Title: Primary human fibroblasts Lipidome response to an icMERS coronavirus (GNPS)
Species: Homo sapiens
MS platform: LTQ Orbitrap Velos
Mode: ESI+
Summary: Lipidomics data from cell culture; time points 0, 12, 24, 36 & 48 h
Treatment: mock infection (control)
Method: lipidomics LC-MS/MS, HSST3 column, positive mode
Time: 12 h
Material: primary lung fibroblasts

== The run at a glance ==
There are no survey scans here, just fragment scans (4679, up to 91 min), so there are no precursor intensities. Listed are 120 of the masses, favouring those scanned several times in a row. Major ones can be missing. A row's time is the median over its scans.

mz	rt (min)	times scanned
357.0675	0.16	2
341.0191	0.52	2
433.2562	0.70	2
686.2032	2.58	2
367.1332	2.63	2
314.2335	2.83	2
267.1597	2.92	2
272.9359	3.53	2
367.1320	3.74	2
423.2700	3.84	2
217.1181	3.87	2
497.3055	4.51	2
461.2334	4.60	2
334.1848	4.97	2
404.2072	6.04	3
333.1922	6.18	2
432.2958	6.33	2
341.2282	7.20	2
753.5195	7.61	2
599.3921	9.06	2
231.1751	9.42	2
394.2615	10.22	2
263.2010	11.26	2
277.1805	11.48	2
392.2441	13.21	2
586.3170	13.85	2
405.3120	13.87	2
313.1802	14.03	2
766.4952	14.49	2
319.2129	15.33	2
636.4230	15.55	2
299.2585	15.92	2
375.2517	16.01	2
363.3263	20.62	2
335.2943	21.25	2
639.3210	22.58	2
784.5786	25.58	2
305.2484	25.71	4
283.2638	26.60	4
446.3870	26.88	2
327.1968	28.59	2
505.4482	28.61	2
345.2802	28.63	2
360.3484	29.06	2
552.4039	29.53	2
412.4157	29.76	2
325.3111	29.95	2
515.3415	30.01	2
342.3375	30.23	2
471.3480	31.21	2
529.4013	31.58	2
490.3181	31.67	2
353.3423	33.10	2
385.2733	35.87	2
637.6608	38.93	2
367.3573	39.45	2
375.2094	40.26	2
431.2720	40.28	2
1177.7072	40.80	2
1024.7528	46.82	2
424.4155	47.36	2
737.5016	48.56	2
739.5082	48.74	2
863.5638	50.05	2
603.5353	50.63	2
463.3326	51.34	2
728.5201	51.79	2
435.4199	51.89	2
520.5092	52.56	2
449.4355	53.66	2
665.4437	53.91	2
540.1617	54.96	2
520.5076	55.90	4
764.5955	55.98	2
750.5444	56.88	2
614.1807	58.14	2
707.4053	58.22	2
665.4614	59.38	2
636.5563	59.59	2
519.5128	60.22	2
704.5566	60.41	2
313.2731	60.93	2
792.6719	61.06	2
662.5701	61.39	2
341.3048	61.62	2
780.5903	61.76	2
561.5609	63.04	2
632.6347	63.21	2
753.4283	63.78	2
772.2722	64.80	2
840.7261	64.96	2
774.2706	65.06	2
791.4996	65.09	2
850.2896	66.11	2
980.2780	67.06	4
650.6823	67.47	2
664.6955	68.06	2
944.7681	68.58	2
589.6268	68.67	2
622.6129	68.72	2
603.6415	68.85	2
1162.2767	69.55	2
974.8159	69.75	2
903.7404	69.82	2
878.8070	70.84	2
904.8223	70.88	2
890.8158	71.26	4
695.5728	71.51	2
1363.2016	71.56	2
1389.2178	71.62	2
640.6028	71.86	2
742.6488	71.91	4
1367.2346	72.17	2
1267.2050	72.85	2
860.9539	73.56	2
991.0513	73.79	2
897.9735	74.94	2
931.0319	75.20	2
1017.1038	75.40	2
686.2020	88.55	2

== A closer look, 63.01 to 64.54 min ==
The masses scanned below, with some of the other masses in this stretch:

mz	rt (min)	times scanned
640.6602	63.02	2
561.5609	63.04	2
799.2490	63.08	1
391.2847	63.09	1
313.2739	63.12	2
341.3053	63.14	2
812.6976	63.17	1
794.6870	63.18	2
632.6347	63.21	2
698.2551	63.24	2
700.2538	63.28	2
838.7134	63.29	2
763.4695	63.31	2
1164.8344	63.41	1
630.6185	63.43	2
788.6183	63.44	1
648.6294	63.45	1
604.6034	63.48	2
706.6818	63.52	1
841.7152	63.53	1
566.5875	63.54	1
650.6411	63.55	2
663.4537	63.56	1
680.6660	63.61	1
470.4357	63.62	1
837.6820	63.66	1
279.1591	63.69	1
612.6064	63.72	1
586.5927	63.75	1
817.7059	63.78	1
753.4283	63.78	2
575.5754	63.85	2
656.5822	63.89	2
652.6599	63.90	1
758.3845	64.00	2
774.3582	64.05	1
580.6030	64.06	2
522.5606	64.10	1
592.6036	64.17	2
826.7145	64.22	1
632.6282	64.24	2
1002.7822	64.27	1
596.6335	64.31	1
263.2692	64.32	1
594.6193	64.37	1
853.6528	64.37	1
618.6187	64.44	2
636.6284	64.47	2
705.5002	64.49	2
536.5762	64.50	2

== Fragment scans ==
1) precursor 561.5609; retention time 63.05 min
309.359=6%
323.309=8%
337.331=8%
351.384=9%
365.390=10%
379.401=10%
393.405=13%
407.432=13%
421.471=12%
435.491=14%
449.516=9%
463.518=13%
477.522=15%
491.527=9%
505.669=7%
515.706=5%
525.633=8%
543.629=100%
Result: Ion formula probably C38H73O2+. A better scan would help confirm this. Some main peaks are unassigned, so the spectrum may be mixed.

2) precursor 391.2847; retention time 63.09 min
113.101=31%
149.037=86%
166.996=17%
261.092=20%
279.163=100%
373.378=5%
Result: Ion formula probably C24H39O4+. A better scan would help confirm this. Some main peaks are unassigned, so the spectrum may be mixed.

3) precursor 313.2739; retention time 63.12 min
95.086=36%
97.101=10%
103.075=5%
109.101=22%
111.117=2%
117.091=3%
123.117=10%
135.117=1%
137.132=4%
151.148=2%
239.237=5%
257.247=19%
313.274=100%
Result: Assigned ions: 257.247 C16H33O2+, 109.101 C8H13+, 95.086 C7H11+. Probably MG 16:0, C19H38O4, as [M+H-H2O]+. Estimated probability 0.73.

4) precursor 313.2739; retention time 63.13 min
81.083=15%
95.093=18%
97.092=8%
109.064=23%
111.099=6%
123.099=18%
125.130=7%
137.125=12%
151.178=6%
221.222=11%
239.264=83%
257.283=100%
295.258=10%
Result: Composition C19H37O3+; not identified further.

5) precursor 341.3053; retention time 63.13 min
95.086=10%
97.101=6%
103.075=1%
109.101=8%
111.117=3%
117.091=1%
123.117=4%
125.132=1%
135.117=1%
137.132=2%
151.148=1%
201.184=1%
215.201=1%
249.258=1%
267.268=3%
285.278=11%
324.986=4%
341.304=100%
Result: Probably MG 18:0, C21H42O4, as [M+H-H2O]+. Estimated probability 0.83.

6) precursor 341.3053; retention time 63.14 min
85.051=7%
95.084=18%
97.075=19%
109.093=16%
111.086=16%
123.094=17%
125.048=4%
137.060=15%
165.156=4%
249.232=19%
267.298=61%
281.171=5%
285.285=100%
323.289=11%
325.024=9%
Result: Composition C21H41O3+; not identified further. A better scan would help confirm this. Some main peaks are unassigned, so the spectrum may be mixed.

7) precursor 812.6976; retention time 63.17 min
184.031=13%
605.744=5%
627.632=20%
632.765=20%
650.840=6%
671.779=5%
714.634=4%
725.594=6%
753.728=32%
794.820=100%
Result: Ion formula probably C48H94NO8+. A better scan would help confirm this. Some main peaks are unassigned, so the spectrum may be mixed.

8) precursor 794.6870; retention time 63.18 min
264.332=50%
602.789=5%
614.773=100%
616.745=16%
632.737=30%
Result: Composition C48H92NO7+; not identified further. A better scan would help confirm this. Some main peaks are unassigned, so the spectrum may be mixed.

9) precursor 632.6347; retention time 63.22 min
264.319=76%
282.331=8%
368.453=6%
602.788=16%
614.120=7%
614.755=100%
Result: Composition C42H82NO2+; not identified further. A better scan would help confirm this. Some main peaks are unassigned, so the spectrum may be mixed.

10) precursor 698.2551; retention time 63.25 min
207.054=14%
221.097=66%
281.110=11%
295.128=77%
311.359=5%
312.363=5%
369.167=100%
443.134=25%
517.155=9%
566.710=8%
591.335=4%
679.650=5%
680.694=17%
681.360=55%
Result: Reads as siloxane background ion. A better scan would help confirm this. Estimated probability 0.93.

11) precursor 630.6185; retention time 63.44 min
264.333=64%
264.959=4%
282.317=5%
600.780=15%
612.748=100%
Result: Composition C42H80NO2+; not identified further. A better scan would help confirm this. Some main peaks are unassigned, so the spectrum may be mixed.

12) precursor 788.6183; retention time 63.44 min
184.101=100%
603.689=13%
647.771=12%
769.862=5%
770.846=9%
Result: Ion formula probably C44H87NO8P+. A better scan would help confirm this. Estimated probability 0.72.

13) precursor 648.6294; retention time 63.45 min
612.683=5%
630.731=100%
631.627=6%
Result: Ion formula probably C42H82NO3+. A better scan would help confirm this. Some main peaks are unassigned, so the spectrum may be mixed.

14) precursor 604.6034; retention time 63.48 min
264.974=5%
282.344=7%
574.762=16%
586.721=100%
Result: Composition C40H78NO2+; not identified further. A better scan would help confirm this. Some main peaks are unassigned, so the spectrum may be mixed.

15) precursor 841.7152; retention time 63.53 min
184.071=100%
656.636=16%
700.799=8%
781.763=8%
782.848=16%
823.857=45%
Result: Composition C49H98N2O6P+; not identified further.

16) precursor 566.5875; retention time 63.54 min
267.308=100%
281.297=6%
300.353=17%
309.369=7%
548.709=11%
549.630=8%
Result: Ion formula probably C37H76NO2+. A better scan would help confirm this. Some main peaks are unassigned, so the spectrum may be mixed.

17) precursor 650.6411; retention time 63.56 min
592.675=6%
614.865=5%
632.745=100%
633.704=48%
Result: Ion formula probably C42H84NO3+. A better scan would help confirm this. Some main peaks are unassigned, so the spectrum may be mixed.

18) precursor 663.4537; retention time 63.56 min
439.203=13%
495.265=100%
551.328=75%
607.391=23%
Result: Neutral losses: C4H8 to 607.391. Likely Tris(2,4-di-tert-butylphenyl)phosphate, CC(C)(C)c1ccc(OP(=O)(Oc2ccc(C(C)(C)C)cc2C(C)(C)C)Oc2ccc(C(C)(C)C)cc2C(C)(C)C)c(C(C)(C)C)c1 or a close isomer (C42H63O4P, [M+H]+). Estimated probability 0.75. Likely class: Organic phosphoric acids and derivatives.
Candidates for C42H63O4P [M+H]+, with the chance of each:
  Tris(2,4-di-tert-butylphenyl)phosphate, CC(C)(C)c1ccc(OP(=O)(Oc2ccc(C(C)(C)C)cc2C(C)(C)C)Oc2ccc(C(C)(C)C)cc2C(C)(C)C)c(C(C)(C)C)c1 (0.40)
  tris(3,5-ditert-butylphenyl) phosphate, CC(C)(C)c1cc(OP(=O)(Oc2cc(C(C)(C)C)cc(C(C)(C)C)c2)Oc2cc(C(C)(C)C)cc(C(C)(C)C)c2)cc(C(C)(C)C)c1 (0.04)
  none of these (0.56)

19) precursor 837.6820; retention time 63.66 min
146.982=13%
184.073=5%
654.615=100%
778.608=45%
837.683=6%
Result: Neutral losses: C3H9N to 778.608. Probably SM 42:1;O2, C47H95N2O6P, as [M+Na]+. Estimated probability 0.83.

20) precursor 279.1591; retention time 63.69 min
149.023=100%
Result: [M+H]+ of C16H22O4; a weak lead is Dibutyl phthalate, CCCCOC(=O)c1ccccc1C(=O)OCCCC or something close to it. Estimated probability 0.52. Likely class: Benzene and substituted derivatives.

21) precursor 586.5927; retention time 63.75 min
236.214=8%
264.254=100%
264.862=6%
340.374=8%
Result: Ion formula probably C40H76NO+. A better scan would help confirm this. Some main peaks are unassigned, so the spectrum may be mixed.

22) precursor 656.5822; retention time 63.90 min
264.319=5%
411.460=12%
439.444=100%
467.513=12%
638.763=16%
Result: Ion formula probably C39H78NO6+. A better scan would help confirm this. Some main peaks are unassigned, so the spectrum may be mixed.

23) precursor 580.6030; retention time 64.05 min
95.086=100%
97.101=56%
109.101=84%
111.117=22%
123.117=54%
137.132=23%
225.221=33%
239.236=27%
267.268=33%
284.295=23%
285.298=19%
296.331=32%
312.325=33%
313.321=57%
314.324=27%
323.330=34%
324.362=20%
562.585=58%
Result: Likely formula C38H77NO2 ([M+H]+, ion C38H78NO2+). A better scan would help confirm this. Estimated probability 0.76.

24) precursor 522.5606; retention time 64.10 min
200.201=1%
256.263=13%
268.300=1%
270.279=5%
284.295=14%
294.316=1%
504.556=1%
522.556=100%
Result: Candidate ion formulas, none certain: C35H72NO+ 0.83. If right, neutral C35H71NO, [M+H]+.

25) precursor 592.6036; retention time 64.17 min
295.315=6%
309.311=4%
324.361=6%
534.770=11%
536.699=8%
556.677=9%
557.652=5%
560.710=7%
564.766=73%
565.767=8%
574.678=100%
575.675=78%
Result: Composition C39H78NO2+; not identified further. A better scan would help confirm this.

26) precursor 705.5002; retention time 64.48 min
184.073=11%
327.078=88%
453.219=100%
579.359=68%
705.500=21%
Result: Ion formula probably C45H70O4P+. Estimated probability 0.67.
Candidates for C45H69O4P [M+H]+, with the chance of each:
  tris(2-nonylphenyl) phosphate, CCCCCCCCCc1ccccc1OP(=O)(Oc1ccccc1CCCCCCCCC)Oc1ccccc1CCCCCCCCC (0.09)
  tris[2-(7-methyloctyl)phenyl] phosphate, CC(C)CCCCCCc1ccccc1OP(=O)(Oc1ccccc1CCCCCCC(C)C)Oc1ccccc1CCCCCCC(C)C (0.07)
  tris(4-nonylphenyl) phosphate, CCCCCCCCCc1ccc(OP(=O)(Oc2ccc(CCCCCCCCC)cc2)Oc2ccc(CCCCCCCCC)cc2)cc1 (0.07)
  CCCCCCC(C)(C)c1ccc(OP(=O)(Oc2ccc(C(C)(C)CCCCCC)cc2)Oc2ccc(C(C)(C)CCCCCC)cc2)cc1 (in silico) (0.04)
  none of these (0.73)

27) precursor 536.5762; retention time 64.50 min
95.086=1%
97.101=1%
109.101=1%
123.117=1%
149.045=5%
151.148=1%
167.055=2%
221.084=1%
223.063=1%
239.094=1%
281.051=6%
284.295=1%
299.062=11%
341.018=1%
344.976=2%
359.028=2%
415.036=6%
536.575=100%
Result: By mass alone: 151.148 C11H19+, 123.117 C9H15+, 109.101 C8H13+, 97.101 C7H13+, 95.086 C7H11+.

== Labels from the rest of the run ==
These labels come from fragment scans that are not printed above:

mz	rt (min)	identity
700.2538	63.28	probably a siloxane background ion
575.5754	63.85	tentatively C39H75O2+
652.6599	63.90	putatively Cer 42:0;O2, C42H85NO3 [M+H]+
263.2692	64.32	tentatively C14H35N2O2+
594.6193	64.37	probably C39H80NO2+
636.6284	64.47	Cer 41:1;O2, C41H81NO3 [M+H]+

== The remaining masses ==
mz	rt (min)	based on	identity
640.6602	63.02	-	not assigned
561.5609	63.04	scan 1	tentatively C38H73O2+ (the spectrum may be mixed)
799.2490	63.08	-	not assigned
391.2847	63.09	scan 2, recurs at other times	tentatively C24H39O4+ (the spectrum may be mixed) (perhaps background, or a peak's tail)
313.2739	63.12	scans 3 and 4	likely MG 16:0, C19H38O4 [M+H-H2O]+
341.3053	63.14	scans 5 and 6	likely MG 18:0, C21H42O4 [M+H-H2O]+
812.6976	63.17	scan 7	tentatively C48H94NO8+ (the spectrum may be mixed)
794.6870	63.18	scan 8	probably C48H92NO7+ (the spectrum may be mixed)
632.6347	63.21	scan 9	probably C42H82NO2+ (the spectrum may be mixed)
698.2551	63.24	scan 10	probably a siloxane background ion
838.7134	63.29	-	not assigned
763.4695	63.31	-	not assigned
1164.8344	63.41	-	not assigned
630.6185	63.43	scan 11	probably C42H80NO2+ (the spectrum may be mixed)
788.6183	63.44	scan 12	tentatively C44H87NO8P+
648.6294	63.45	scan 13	tentatively C42H82NO3+ (the spectrum may be mixed)
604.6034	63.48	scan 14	probably C40H78NO2+ (the spectrum may be mixed)
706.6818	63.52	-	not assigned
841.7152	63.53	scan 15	probably C49H98N2O6P+
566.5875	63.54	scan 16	tentatively C37H76NO2+ (the spectrum may be mixed)
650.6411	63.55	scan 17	tentatively C42H84NO3+ (the spectrum may be mixed)
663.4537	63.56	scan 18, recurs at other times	likely Tris(2,4-di-tert-butylphenyl)phosphate or an isomer, C42H63O4P [M+H]+, usually a lab contaminant (perhaps background, or a peak's tail)
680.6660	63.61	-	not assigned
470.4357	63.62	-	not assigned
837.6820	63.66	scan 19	likely SM 42:1;O2, C47H95N2O6P [M+Na]+
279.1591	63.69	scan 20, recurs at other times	tentatively Dibutyl phthalate or an isomer, C16H22O4 [M+H]+, usually a lab contaminant (perhaps background, or a peak's tail)
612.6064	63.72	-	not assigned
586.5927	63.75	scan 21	tentatively C40H76NO+ (the spectrum may be mixed)
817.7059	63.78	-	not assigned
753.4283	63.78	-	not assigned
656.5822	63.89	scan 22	tentatively C39H78NO6+ (the spectrum may be mixed)
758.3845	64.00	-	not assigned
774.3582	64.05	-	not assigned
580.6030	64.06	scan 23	probably C38H77NO2 [M+H]+
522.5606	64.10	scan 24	not assigned
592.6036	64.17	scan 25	probably C39H78NO2+
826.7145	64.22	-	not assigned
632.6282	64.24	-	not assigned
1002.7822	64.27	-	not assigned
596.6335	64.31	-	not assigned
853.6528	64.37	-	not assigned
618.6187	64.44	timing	probably [M+H-H2O]+ of the molecule that gives 636.6284 (Cer 41:1;O2)
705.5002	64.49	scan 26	tentatively C45H70O4P+
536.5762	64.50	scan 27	not assigned

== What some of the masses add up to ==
- At 64.47 min, 2 masses probably come from one molecule, Cer 41:1;O2 (C41H81NO3): 636.6284 [M+H]+ and 618.6187 [M+H-H2O]+.